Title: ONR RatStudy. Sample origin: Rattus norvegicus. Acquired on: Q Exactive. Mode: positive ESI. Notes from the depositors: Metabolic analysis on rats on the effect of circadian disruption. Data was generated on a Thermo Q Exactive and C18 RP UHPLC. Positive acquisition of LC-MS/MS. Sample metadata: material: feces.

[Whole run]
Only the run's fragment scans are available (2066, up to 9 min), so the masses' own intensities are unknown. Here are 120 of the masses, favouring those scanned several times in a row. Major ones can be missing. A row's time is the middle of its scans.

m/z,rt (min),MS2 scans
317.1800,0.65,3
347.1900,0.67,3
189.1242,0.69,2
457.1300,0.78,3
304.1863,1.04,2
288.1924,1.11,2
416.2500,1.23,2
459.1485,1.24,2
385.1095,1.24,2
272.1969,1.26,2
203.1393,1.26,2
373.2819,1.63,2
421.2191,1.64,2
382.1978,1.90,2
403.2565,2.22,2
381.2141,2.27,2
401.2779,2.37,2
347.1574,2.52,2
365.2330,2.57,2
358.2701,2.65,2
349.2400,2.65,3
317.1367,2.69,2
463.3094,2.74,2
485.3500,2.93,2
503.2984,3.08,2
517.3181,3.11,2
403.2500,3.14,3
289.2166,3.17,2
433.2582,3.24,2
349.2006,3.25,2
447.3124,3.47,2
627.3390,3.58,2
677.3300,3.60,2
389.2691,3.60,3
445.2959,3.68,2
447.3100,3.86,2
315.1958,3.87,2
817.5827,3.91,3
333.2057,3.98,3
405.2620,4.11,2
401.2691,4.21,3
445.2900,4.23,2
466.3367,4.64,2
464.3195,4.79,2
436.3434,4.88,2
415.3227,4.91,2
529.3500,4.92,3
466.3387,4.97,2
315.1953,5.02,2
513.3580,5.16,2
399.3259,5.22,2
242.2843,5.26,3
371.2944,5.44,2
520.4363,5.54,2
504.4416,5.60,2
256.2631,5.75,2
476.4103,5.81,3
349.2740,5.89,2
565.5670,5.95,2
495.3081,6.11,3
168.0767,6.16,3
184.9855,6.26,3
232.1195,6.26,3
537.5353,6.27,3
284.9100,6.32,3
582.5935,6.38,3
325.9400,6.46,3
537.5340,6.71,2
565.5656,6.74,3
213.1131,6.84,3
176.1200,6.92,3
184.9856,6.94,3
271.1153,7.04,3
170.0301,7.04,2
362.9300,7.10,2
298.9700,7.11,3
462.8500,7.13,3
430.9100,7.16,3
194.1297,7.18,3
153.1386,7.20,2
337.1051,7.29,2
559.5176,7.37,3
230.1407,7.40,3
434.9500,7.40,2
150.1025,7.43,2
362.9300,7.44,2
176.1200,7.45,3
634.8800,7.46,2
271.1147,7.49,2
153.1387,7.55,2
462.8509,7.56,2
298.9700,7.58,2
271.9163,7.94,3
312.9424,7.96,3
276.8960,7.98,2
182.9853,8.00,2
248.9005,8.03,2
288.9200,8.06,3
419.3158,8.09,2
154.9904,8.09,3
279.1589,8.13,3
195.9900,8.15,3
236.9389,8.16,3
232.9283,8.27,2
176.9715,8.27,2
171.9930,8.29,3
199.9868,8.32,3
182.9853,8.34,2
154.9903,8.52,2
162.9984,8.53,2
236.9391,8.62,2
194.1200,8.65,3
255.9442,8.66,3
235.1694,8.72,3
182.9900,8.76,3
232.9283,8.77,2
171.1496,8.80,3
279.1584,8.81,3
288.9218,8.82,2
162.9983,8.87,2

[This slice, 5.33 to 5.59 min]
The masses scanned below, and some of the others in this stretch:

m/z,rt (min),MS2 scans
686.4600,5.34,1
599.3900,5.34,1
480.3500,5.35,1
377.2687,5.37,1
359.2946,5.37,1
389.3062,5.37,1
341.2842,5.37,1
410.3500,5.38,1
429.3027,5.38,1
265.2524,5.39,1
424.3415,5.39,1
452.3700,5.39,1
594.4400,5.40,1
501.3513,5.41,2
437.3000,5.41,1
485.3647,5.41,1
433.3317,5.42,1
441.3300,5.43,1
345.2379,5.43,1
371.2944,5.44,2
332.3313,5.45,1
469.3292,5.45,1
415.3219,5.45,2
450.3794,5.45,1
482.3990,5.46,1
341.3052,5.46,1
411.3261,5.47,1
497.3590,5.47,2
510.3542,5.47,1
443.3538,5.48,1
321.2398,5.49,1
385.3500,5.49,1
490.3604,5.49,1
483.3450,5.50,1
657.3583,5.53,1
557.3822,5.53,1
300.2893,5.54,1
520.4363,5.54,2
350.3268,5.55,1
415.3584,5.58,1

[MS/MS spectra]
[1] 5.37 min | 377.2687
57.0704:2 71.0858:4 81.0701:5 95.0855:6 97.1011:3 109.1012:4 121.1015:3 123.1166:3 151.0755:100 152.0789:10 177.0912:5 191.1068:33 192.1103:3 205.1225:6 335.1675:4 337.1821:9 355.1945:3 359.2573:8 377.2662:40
[M+H]+ of C23H36O4; best candidate, uncertain: 9'-Carboxy-gamma-chromanol, Cc1c(O)cc2c(c1C)OC(C)(CCCC(C)CCCC(C)C(=O)O)CC2. (p = 0.67).
Ranked candidates for C23H36O4 [M+H]+: 9'-Carboxy-gamma-chromanol, Cc1c(O)cc2c(c1C)OC(C)(CCCC(C)CCCC(C)C(=O)O)CC2: 67% | other: 33%

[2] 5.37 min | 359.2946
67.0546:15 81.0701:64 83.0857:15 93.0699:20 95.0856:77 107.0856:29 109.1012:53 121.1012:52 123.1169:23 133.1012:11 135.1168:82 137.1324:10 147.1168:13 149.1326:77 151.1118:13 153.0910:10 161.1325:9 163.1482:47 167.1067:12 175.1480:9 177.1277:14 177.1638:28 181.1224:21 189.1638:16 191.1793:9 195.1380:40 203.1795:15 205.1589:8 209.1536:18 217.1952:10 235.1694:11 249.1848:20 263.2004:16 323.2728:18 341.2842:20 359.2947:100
[M+H-H2O]+ of Lithocholic acid (C24H40O3); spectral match. CC(CCC(=O)O)C1CCC2C3CCC4CC(O)CCC4(C)C3CCC12C. Class: Steroids and steroid derivatives.

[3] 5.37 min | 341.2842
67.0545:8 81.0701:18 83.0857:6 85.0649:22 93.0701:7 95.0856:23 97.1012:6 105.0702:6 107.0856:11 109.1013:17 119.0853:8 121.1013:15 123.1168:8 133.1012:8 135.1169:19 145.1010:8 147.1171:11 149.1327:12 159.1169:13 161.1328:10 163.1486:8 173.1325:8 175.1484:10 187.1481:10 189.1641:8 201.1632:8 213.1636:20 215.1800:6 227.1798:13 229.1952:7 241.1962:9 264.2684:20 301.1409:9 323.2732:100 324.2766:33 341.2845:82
Elutes with scan 2, and together they fit one molecule, C24H40O3, as [M+H-H2O]+ there and [M+H-2H2O]+ here. So this ion is probably C24H37O+.

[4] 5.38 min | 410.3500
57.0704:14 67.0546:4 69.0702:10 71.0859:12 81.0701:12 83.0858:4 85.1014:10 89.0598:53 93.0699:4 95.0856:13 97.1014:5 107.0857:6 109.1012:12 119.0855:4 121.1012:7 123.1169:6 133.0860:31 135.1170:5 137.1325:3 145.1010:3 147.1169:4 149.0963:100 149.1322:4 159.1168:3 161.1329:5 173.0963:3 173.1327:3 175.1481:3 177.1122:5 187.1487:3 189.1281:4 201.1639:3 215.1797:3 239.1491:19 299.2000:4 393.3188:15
Likely formula C21H44O6 ([M+NH4]+, ion C21H48NO6+). (p = 0.98). Class: Organooxygen compounds.
Ranked candidates for C21H44O6 [M+NH4]+: 2-[2-[2-[2-(2-undecoxyethoxy)ethoxy]ethoxy]ethoxy]ethanol, CCCCCCCCCCCOCCOCCOCCOCCOCCO: 48% | CCCCCCC(C)CCCOCCOCCOCCOCCOCCO: 3% | other: 49%

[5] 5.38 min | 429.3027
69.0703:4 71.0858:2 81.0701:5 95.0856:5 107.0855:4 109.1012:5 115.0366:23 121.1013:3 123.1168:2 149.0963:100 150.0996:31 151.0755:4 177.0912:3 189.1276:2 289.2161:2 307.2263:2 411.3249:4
Best ion formula, uncertain: C27H41O4+. May be an in-source fragment. (p = 0.75)

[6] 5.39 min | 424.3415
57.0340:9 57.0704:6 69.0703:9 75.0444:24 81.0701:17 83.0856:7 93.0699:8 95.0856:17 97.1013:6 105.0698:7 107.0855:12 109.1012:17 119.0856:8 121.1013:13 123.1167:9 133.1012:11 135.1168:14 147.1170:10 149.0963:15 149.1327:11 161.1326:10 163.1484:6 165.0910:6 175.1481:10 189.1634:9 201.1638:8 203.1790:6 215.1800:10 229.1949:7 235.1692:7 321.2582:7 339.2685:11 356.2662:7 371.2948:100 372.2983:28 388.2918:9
Fragments: 371.2948 C25H39O2+, 75.0444 C3H7O2+. [M+NH4]+ of C25H42O4; probably Methyl Deoxycholate, COC(=O)CCC(C)C1CCC2C3CCC4CC(O)CCC4(C)C3CC(O)C12C or a near isomer. (p = 0.85). Class: Steroids and steroid derivatives.
Ranked candidates for C25H42O4 [M+NH4]+: Methyl Deoxycholate, COC(=O)CCC(C)C1CCC2C3CCC4CC(O)CCC4(C)C3CC(O)C12C: 37% | COC(=O)CCC(C)C1CCC2C3C(O)CC4CC(O)CCC4(C)C3CCC12C: 8% | COC(=O)CCC(C)C1CCC2C3CC(O)C4CC(O)CCC4(C)C3CCC12C: 4% | COC(=O)CCC(C)C1CCC2C3CCC4CC(O)CCC4(C)C3C(O)CC12C: 3% | other: 48%

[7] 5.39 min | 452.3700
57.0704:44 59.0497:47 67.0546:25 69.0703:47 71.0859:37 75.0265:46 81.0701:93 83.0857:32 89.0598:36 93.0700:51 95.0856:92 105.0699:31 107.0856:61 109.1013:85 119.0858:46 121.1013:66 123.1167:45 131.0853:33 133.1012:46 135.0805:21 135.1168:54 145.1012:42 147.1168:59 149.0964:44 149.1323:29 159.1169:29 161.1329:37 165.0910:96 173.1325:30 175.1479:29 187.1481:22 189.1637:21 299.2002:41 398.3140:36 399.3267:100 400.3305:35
Fragments with one fitting formula: 121.1013 C9H13+, 109.1013 C8H13+, 107.0856 C8H11+, 95.0856 C7H11+, 81.0701 C6H9+.

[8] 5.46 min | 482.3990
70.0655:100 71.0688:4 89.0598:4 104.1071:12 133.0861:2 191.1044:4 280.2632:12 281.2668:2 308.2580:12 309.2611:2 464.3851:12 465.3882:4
Peaks explained: 280.2632 C18H34NO+, 70.0655 C4H8N+. Best formula C32H51NO2 as [M+H]+; not identified further.

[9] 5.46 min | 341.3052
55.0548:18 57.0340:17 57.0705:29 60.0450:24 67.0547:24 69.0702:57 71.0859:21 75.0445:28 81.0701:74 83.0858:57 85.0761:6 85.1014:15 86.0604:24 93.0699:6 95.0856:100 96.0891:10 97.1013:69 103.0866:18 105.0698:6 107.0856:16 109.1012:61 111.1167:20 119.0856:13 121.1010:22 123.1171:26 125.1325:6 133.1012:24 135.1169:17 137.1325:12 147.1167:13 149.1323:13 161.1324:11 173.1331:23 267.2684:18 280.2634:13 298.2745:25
Assigned ions: 109.1012 C8H13+, 97.1013 C7H13+, 95.0856 C7H11+, 83.0858 C6H11+, 81.0701 C6H9+, 69.0702 C5H9+. Composition C21H41O3+; not identified further. (p = 1.00).
Ranked candidates for C21H40O3 [M+H]+: (2-heptadec-8-enyl-1,3-dioxolan-4-yl)methanol, CCCCCCCCC=CCCCCCCCC1OCC(CO)O1: 14% | other: 86%

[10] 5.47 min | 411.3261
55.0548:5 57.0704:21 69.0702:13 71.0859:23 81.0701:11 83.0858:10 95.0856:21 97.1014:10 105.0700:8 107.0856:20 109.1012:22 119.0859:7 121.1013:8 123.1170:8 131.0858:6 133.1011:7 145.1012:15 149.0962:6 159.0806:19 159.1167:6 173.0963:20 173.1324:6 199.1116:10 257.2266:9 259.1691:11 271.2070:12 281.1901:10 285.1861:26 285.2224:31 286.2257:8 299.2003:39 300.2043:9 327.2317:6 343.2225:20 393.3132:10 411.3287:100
Composition C28H43O2+; not identified further. (p = 0.98)

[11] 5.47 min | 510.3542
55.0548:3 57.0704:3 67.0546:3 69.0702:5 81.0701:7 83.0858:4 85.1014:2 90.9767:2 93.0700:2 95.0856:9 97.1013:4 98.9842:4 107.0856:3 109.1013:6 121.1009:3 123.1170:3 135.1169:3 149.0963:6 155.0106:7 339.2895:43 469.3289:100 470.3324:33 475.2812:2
Fragments with one fitting formula: 109.1013 C8H13+, 95.0856 C7H11+, 81.0701 C6H9+, 69.0702 C5H9+. Candidate ion formulas, none certain: C27H48N3O6+ 0.19.

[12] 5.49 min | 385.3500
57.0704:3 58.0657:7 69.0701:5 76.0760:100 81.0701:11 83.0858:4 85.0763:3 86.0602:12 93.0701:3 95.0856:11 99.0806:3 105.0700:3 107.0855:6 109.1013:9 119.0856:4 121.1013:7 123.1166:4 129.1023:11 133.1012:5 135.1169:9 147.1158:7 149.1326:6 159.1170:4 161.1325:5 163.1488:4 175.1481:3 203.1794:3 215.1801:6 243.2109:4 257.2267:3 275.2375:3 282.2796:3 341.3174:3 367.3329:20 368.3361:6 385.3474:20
Fragments with one fitting formula: 109.1013 C8H13+, 95.0856 C7H11+, 86.0602 C4H8NO+, 81.0701 C6H9+, 76.0760 C3H10NO+.

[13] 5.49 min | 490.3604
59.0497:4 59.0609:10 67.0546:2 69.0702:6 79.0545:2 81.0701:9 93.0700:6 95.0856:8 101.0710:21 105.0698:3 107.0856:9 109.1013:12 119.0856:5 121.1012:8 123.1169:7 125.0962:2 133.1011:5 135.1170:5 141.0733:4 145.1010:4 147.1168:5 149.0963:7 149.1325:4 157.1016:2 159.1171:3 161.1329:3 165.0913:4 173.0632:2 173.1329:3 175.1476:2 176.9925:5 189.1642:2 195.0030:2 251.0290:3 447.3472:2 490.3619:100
Fragments with one fitting formula: 109.1013 C8H13+, 107.0856 C8H11+, 101.0710 C4H9N2O+, 81.0701 C6H9+, 59.0609 C2H7N2+.

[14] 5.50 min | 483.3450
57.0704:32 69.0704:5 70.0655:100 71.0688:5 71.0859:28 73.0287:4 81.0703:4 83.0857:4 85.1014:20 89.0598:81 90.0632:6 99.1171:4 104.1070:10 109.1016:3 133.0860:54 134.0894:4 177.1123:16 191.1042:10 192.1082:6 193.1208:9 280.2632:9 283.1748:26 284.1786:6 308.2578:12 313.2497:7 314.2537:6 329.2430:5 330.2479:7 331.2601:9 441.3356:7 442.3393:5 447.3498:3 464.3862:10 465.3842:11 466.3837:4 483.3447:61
Fragments with one fitting formula: 89.0598 C4H9O2+, 85.1014 C6H13+, 71.0859 C5H11+, 70.0655 C4H8N+, 57.0704 C4H9+. Possible markers: 89.0598 (polyethylene glycol unit), 70.0655 (proline immonium).

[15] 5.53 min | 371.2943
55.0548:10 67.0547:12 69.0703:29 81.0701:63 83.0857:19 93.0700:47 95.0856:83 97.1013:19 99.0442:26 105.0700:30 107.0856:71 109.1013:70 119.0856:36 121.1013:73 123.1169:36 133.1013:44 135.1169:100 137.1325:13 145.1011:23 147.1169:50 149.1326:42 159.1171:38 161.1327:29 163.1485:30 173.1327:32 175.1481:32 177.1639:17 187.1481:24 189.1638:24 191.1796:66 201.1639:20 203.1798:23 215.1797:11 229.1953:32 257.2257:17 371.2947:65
Elutes with scan 6, and the two masses fit one molecule, C25H42O4, as [M+NH4]+ there and [M+H-2H2O]+ here. That would make the ion C25H39O2+.

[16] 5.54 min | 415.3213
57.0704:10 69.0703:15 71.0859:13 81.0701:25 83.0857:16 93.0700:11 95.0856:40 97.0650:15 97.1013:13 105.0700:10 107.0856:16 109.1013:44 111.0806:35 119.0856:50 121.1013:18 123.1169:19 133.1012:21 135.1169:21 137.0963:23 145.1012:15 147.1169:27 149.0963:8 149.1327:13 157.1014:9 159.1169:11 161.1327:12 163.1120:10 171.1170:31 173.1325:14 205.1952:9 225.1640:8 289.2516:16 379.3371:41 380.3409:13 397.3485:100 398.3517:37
Assigned ions: 119.0856 C9H11+, 109.1013 C8H13+, 95.0856 C7H11+. Composition C27H43O3+; not identified further. (p = 0.99).
Ranked candidates for C27H42O3 [M+H]+: Metenolone enanthate, CCCCCCC(=O)OC1CCC2C3CCC4CC(=O)C=C(C)C4(C)C3CCC12C: 15% | CCCCCCC(=O)OC1CCC2C3C(C)CC4=CC(=O)CCC4C3C(C)CC12C: 12% | CCCCCCC(=O)OC1CCC2C3CCC4=CC(=O)C(C)CC4(C)C3CCC12C: 9% | other: 64%

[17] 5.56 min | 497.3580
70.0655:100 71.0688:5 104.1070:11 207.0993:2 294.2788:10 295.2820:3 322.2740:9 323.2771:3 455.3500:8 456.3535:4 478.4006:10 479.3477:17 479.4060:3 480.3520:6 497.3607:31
Precursor loses H2O to 479.3477, C8H13NO5 to 294.2788. Candidate ion formulas, none certain: C27H49N2O6+ 0.82. The first would be C27H48N2O6 as [M+H]+. Under C27H49N2O6+: fragment formulas: 479.3477 C27H47N2O5+, 294.2788 C19H36NO+, 104.1070 C5H14NO+, 70.0655 C4H8N+.

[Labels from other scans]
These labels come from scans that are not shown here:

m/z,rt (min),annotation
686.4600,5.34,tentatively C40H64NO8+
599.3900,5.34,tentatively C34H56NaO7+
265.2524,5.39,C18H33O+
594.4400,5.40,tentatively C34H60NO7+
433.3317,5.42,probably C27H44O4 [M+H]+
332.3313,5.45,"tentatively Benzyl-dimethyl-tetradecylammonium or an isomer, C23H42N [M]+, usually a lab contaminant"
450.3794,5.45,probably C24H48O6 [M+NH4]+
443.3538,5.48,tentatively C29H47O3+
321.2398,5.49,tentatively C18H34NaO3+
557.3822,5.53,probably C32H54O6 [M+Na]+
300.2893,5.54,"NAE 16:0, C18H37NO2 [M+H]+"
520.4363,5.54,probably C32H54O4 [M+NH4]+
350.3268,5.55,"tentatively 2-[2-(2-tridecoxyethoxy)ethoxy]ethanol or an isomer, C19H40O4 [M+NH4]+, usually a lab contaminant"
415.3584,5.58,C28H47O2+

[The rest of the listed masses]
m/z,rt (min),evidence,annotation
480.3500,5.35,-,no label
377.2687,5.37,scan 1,"tentatively 9'-Carboxy-gamma-chromanol, C23H36O4 [M+H]+"
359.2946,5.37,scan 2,"putatively Lithocholic acid, C24H40O3 [M+H-H2O]+"
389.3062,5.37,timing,probably [M+H-H2O]+ of the molecule that gives 424.3415 (likely Methyl Deoxycholate or an isomer)
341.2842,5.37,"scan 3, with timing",probably [M+H-2H2O]+ of the molecule that gives 359.2946 (putatively Lithocholic acid)
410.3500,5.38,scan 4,probably C21H44O6 [M+NH4]+
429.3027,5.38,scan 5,tentatively C27H41O4+
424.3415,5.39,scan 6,"likely Methyl Deoxycholate or an isomer, C25H42O4 [M+NH4]+"
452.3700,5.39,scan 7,no label
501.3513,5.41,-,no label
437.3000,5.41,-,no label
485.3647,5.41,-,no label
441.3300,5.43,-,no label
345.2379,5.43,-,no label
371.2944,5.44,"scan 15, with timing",probably [M+H-2H2O]+ of the molecule that gives 424.3415 (likely Methyl Deoxycholate or an isomer)
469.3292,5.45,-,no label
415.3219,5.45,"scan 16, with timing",probably [M+H-H2O]+ of the molecule that gives 433.3317 (C27H44O4)
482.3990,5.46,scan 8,probably C32H51NO2 [M+H]+
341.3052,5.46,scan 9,C21H41O3+
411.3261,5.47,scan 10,C28H43O2+
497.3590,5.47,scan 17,no label
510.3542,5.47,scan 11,no label
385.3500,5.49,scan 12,no label
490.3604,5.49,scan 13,no label
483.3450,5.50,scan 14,no label
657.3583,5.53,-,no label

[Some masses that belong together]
- At 5.37 min, 2 masses probably come from one molecule, putatively Lithocholic acid (C24H40O3): 359.2946 [M+H-H2O]+ and 341.2842 [M+H-2H2O]+.
- At 5.39 min, 3 masses probably come from one molecule, likely Methyl Deoxycholate or an isomer (C25H42O4): 424.3415 [M+NH4]+, 389.3062 [M+H-H2O]+ and 371.2944 [M+H-2H2O]+.
- At 5.42 min, 2 masses probably come from one molecule, C27H44O4: 433.3317 [M+H]+ and 415.3219 [M+H-H2O]+.